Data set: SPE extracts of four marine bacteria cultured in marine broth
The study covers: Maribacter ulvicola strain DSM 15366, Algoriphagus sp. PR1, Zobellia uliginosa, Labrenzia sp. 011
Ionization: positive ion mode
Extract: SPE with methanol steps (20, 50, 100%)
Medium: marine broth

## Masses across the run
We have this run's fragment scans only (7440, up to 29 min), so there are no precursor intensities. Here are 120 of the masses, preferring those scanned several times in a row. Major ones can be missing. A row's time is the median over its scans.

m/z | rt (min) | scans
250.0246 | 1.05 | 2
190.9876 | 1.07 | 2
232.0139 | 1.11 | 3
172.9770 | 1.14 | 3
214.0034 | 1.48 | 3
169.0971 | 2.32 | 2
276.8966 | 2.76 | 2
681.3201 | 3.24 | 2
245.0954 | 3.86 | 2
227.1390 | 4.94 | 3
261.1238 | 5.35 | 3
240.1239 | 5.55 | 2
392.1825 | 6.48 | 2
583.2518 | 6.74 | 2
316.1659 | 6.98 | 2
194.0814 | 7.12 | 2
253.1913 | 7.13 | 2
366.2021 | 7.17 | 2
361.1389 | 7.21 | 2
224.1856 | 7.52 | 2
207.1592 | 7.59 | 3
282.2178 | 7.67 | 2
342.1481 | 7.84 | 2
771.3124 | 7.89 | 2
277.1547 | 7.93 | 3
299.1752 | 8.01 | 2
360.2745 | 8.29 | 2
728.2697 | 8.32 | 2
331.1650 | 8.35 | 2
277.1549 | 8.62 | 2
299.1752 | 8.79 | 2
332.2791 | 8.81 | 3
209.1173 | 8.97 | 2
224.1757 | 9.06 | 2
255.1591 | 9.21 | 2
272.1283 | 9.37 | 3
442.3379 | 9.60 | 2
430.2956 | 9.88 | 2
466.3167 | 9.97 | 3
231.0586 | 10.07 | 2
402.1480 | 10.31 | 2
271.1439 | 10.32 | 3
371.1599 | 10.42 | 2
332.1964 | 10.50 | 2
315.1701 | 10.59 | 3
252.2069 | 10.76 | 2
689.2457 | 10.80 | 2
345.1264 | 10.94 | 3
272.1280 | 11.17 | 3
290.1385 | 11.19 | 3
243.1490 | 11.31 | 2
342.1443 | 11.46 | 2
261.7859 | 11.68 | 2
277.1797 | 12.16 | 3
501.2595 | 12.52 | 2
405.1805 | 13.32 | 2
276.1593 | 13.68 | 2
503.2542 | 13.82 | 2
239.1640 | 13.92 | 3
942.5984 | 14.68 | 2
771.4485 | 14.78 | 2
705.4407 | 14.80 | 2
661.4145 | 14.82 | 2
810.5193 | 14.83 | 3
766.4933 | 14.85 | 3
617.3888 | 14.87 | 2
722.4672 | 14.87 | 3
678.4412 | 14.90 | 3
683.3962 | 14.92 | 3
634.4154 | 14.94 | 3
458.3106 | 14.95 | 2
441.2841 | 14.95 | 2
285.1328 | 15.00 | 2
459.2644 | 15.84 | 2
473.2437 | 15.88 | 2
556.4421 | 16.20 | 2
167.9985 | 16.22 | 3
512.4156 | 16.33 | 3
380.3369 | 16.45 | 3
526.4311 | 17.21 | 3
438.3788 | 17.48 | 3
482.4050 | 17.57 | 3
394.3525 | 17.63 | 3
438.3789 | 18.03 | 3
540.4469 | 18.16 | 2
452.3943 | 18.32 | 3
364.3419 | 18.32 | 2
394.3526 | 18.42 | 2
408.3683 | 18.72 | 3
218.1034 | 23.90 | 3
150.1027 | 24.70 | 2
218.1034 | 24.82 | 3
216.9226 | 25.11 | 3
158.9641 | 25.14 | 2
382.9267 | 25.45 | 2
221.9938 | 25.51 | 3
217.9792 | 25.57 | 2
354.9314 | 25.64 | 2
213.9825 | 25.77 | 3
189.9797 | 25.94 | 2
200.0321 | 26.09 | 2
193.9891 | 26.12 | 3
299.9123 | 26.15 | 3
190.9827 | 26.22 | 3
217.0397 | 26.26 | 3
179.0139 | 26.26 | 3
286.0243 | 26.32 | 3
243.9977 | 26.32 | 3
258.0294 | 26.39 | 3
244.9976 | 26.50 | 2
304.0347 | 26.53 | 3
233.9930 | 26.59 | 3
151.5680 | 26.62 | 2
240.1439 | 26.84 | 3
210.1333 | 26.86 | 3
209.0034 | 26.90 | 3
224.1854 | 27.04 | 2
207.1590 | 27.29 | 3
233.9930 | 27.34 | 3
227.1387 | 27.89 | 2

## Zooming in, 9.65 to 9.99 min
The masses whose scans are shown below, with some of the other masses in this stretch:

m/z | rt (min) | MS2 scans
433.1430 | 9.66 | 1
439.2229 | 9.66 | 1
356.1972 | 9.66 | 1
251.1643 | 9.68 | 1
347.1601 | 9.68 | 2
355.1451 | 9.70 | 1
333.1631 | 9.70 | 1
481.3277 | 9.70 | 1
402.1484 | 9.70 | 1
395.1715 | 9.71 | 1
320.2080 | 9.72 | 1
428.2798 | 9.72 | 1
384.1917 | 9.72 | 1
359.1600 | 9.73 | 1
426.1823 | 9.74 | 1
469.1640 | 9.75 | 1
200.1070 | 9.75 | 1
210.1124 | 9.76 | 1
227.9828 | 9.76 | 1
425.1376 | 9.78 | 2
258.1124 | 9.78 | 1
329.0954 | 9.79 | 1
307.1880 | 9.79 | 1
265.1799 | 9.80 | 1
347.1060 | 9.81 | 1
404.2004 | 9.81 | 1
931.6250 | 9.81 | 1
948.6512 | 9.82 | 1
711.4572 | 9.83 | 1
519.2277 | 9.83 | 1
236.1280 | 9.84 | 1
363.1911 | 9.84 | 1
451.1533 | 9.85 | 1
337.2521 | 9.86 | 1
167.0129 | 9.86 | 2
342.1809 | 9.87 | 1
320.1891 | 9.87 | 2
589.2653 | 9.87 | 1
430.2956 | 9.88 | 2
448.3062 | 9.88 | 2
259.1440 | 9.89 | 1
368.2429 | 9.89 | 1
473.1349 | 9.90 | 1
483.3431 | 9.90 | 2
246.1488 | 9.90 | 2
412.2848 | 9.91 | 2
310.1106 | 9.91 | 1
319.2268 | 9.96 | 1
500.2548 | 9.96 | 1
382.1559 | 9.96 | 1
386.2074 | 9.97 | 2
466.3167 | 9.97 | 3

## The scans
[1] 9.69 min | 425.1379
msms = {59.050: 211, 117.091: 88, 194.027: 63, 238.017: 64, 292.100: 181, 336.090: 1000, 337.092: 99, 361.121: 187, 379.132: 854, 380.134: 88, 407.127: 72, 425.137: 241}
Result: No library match. Candidate ion formulas, none certain: C19H25N2O7S+ 0.76. The first would be C19H24N2O7S as [M+H]+. If C19H25N2O7S+: assigned ions: 379.132 C18H23N2O5S+, 361.121 C18H21N2O4S+, 336.090 C16H18NO5S+, 292.100 C15H18NO3S+, 117.091 C6H13O2+, 59.050 C3H7O+. Neutral losses: CH2O2 to 379.132, CH2O2 + H2O to 361.121.

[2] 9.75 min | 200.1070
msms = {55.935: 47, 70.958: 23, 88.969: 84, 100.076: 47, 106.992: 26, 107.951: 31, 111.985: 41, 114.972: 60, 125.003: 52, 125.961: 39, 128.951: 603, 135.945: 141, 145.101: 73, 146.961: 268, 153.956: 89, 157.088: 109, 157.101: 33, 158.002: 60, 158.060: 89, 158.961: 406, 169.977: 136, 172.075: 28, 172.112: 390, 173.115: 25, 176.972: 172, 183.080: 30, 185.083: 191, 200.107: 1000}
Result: Best ion formula, uncertain: C13H14NO+. Some main peaks are unassigned, so the spectrum may be mixed.

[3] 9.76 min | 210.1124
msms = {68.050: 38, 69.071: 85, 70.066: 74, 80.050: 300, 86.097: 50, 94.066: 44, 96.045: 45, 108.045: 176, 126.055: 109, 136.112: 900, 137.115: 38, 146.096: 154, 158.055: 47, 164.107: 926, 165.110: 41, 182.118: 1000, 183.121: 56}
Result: C11H16NO3+; most likely C11H15NO3 as [M+H]+. No structure assigned. Likely class: Carboxylic acids and derivatives.
Structure candidates for C11H15NO3 [M+H]+, most likely first:
  2-(2-formylpyrrol-1-yl)-4-methylpentanoic acid, CC(C)CC(C(=O)O)n1cccc1C=O 24%
  2-(2-formylpyrrol-1-yl)-3-methylpentanoic acid, CCC(C)C(C(=O)O)n1cccc1C=O 15%
  6-(5-formyl-1H-pyrrol-2-yl)hexanoic acid, O=Cc1ccc(CCCCCC(=O)O)[nH]1 5%
  other 56%

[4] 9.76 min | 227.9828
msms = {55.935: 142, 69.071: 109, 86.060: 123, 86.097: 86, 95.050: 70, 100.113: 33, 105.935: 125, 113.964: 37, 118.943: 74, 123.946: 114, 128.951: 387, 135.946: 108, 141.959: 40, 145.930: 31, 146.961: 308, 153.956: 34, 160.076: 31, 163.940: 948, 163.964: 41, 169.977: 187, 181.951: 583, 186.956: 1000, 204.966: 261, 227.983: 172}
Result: Reads as inorganic or metal-containing ion.

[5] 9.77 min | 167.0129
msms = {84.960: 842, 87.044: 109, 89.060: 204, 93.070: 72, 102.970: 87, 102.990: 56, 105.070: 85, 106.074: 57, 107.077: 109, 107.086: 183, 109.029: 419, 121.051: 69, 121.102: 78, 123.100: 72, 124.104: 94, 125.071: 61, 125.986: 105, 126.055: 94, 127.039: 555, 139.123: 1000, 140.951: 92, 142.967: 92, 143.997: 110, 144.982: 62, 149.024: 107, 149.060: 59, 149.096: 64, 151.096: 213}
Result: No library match. No confident formula. By mass alone: 87.044 C4H7O2+.

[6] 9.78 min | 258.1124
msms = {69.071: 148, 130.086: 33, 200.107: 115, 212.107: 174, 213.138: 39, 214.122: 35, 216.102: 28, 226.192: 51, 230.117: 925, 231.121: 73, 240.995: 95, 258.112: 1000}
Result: Assigned ions: 230.117 C14H16NO2+, 212.107 C14H14NO+, 69.071 C5H9+. C15H16NO3+; most likely C15H15NO3 as [M+H]+. No structure assigned.
Structure candidates for C15H15NO3 [M+H]+, most likely first:
  3-(3-formyl-2,5-dimethylpyrrol-1-yl)-4-methylbenzoic acid, Cc1ccc(C(=O)O)cc1-n1c(C)cc(C=O)c1C 12%
  other 88%

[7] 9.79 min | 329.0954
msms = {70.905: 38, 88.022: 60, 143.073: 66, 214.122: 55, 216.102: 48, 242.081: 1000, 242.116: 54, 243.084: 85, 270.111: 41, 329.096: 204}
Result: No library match. Candidate ion formulas, none certain: C17H17N2O3S+ 0.78. The first would be C17H16N2O3S as [M+H]+. If C17H17N2O3S+: fragment formulas: 270.111 C16H16NO3+, 242.081 C14H12NO3+, 216.102 C13H14NO2+, 214.122 C14H16NO+, 88.022 C3H6NS+.

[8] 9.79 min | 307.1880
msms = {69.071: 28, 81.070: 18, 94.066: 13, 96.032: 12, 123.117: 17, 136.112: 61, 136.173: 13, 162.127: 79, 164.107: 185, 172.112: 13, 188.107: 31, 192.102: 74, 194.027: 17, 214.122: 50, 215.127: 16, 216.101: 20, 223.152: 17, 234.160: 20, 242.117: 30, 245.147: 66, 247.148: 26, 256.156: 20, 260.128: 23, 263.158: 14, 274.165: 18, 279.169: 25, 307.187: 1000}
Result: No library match. No confident formula. By mass alone: 162.127 C11H16N+, 136.112 C9H14N+, 123.117 C9H15+, 81.070 C6H9+, 69.071 C5H9+.

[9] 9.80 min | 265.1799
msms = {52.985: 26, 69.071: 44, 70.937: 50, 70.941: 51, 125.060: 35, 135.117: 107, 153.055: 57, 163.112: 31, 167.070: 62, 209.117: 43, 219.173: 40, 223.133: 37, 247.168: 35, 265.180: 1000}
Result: Fragments: 167.070 C9H11O3+, 153.055 C8H9O3+, 135.117 C10H15+, 69.071 C5H9+. Ion formula C16H25O3+; adduct and structure open.

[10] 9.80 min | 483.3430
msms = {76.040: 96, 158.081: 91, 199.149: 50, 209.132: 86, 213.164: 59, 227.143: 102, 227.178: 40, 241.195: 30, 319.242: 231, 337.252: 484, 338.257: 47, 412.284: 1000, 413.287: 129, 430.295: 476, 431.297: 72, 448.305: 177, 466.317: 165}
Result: Assigned product ions: 412.284 C26H38NO3+, 337.252 C24H33O+. Formula C26H43NO6, ion [M+NH4]+. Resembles glycocholic acid (CC(CCC(=O)NCC(=O)O)C1CCC2C3C(O)CC4CC(O)CCC4(C)C3CC(O)C12C) but not peak for peak; possibly an isomer. Compound class: Lipids and lipid-like molecules > Steroids and steroid derivatives.

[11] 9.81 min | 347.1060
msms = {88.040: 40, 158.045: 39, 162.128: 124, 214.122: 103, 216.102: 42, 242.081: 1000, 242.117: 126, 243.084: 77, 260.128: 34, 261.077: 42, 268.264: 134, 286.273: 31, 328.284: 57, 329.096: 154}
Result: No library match. Candidate ion formulas, none certain: C17H19N2O4S+ 0.75. The first would be C17H18N2O4S as [M+H]+. If C17H19N2O4S+: fragment formulas: 329.096 C17H17N2O3S+, 242.117 C15H16NO2+, 242.081 C14H12NO3+. Neutral losses: H2O to 329.096.

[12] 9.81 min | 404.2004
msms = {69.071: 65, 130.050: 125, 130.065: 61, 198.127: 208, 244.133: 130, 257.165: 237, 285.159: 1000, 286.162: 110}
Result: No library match. Candidate ion formulas, none certain: C21H30N3O3S+ 0.29. By mass alone: 130.065 C9H8N+, 130.050 C5H8NO3+, 69.071 C5H9+.

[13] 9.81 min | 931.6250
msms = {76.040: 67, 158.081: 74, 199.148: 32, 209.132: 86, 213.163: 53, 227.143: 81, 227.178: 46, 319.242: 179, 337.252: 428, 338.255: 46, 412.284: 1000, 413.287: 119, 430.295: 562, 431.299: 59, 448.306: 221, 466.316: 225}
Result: Assigned ions: 430.295 C26H40NO4+, 412.284 C26H38NO3+, 337.252 C24H33O+. Ion formula C52H87N2O12+; adduct and structure open. Likely class: Steroids and steroid derivatives.

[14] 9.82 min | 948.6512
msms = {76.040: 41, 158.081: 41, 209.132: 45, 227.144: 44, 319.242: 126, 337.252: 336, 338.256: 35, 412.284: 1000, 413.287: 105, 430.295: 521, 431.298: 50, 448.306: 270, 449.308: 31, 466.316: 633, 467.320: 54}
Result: Elutes with scan 10, and the two masses fit one molecule, C26H43NO6, as [M+NH4]+ there and [2M+NH4]+ here. Tentatively glycocholic acid, CC(CCC(=O)NCC(=O)O)C1CCC2C3C(O)CC4CC(O)CCC4(C)C3CC(O)C12C (C26H43NO6, [2M+NH4]+). Likely class: Steroids and steroid derivatives. This ion alone may not settle the call.

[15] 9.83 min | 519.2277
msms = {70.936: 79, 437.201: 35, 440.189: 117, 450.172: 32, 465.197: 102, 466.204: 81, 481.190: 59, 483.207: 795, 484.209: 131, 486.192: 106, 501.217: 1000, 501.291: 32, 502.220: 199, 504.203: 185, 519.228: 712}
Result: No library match. Candidate ion formulas, none certain: C33H31N2O4+ 0.74; C19H36N4NaO11+ 0.23. The first would be C33H30N2O4 as [M+H]+. If C33H31N2O4+: fragments: 501.217 C33H29N2O3+, 483.207 C33H27N2O2+, 465.197 C33H25N2O+. Neutral losses: H2O to 501.217, 2 H2O to 483.207, 3 H2O to 465.197.

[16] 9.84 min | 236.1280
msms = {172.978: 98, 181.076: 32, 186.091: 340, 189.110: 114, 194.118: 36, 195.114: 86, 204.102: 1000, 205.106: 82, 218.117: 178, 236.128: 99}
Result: Fragments: 218.117 C13H16NO2+, 204.102 C12H14NO2+, 186.091 C12H12NO+. C13H18NO3+; most likely C13H17NO3 as [M+H]+. No structure assigned.

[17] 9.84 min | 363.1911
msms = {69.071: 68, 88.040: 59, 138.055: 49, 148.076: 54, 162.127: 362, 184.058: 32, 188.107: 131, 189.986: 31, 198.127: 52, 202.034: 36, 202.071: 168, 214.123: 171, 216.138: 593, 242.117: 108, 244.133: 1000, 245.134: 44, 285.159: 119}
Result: Assigned product ions: 244.133 C15H18NO2+, 216.138 C14H18NO+, 214.123 C14H16NO+, 202.071 C8H12NO5+, 188.107 C12H14NO+, 162.127 C11H16N+. Best ion formula, uncertain: C19H27N2O5+.

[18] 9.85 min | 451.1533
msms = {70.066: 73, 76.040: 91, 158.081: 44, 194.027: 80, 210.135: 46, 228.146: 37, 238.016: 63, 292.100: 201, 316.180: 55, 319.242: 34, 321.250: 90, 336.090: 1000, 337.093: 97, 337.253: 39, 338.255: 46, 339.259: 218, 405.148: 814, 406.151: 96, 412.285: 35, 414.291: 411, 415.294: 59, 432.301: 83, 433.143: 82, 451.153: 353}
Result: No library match. No confident formula. Neutral losses: CH2O2 to 405.148. By mass alone: 76.040 C2H6NO2+, 70.066 C4H8N+.

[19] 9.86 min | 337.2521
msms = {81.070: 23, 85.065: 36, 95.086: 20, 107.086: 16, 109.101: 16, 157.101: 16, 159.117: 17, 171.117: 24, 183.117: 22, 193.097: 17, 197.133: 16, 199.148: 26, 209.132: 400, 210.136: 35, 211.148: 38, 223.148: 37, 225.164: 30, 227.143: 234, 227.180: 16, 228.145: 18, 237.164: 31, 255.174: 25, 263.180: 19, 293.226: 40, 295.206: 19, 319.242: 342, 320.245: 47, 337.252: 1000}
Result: Assigned ions: 319.242 C24H31+, 293.226 C22H29+, 227.143 C16H19O+, 209.132 C16H17+. Best ion formula, uncertain: C24H33O+. Possibly formed in the source.

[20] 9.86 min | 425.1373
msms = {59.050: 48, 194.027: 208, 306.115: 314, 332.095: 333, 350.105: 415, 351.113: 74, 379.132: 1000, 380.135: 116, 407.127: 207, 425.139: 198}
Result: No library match. No confident formula. Neutral losses: H2O to 407.127, CH2O2 to 379.132, C2H5NO2 to 350.105.

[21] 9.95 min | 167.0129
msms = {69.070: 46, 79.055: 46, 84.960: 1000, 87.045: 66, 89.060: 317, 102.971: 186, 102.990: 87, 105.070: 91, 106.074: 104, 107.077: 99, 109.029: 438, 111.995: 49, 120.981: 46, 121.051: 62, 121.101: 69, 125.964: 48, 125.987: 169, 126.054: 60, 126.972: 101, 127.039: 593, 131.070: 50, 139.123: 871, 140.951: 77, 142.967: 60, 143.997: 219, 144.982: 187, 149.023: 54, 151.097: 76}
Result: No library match. No confident formula. By mass alone: 87.045 C4H7O2+.

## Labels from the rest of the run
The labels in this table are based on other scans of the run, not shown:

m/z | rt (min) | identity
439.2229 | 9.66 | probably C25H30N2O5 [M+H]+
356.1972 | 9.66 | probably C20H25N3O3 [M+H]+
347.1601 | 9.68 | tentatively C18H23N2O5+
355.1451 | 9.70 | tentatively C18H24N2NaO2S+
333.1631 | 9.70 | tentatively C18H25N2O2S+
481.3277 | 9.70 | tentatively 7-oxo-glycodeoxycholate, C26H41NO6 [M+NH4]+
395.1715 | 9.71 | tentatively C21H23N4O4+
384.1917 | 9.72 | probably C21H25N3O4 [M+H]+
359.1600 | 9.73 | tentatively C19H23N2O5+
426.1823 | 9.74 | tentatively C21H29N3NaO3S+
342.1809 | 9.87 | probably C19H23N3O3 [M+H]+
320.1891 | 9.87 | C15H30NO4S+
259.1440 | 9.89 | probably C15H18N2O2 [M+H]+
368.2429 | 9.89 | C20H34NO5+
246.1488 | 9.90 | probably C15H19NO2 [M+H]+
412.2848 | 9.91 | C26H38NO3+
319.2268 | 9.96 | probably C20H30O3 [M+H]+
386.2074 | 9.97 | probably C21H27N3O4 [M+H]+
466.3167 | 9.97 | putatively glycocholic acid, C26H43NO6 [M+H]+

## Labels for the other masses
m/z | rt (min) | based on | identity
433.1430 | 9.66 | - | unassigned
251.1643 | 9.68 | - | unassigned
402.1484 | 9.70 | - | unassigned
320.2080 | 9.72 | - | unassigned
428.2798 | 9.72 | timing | probably [M+H-2H2O]+ of the molecule that gives 481.3277 (tentatively 7-oxo-glycodeoxycholate)
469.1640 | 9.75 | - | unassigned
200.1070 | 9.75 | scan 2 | tentatively C13H14NO+ (the spectrum may be mixed)
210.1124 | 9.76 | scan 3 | probably C11H15NO3 [M+H]+
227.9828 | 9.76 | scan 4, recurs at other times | probably an inorganic or metal-containing ion (perhaps background, or a peak's tail)
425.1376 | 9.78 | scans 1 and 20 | unassigned
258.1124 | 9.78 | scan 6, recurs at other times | probably C15H15NO3 [M+H]+ (perhaps background, or a peak's tail)
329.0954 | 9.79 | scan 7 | unassigned
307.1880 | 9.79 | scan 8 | unassigned
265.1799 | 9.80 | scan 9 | C16H25O3+
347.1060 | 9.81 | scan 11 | unassigned
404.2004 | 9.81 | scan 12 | unassigned
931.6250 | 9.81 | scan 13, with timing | probably [2M+H]+ of the molecule that gives 948.6512 (tentatively glycocholic acid)
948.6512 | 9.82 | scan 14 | tentatively glycocholic acid, C26H43NO6 [2M+NH4]+
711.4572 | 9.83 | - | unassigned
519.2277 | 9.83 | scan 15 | unassigned
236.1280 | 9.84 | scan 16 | probably C13H17NO3 [M+H]+
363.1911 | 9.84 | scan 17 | tentatively C19H27N2O5+
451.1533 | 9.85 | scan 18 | unassigned
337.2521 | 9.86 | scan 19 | tentatively C24H33O+
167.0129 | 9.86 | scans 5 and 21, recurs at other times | unassigned (perhaps background, or a peak's tail)
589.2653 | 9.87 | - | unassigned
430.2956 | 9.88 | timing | probably [M+H-2H2O]+ of the molecule that gives 948.6512 (tentatively glycocholic acid)
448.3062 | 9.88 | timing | probably [M+H-H2O]+ of the molecule that gives 948.6512 (tentatively glycocholic acid)
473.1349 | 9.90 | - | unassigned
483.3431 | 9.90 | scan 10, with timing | probably [M+NH4]+ of the molecule that gives 466.3167 (putatively glycocholic acid)
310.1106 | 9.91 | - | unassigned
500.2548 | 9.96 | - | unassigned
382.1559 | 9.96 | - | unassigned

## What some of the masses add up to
- At 9.70 min, 2 masses probably come from one molecule, tentatively 7-oxo-glycodeoxycholate (C26H41NO6): 481.3277 [M+NH4]+ and 428.2798 [M+H-2H2O]+.
- At 9.82 min, 4 masses probably come from one molecule, tentatively glycocholic acid (C26H43NO6): 948.6512 [2M+NH4]+, 448.3062 [M+H-H2O]+, 430.2956 [M+H-2H2O]+ and 931.6250 [2M+H]+.
- At 9.97 min, 2 masses probably come from one molecule, putatively glycocholic acid (C26H43NO6): 466.3167 [M+H]+ and 483.3431 [M+NH4]+.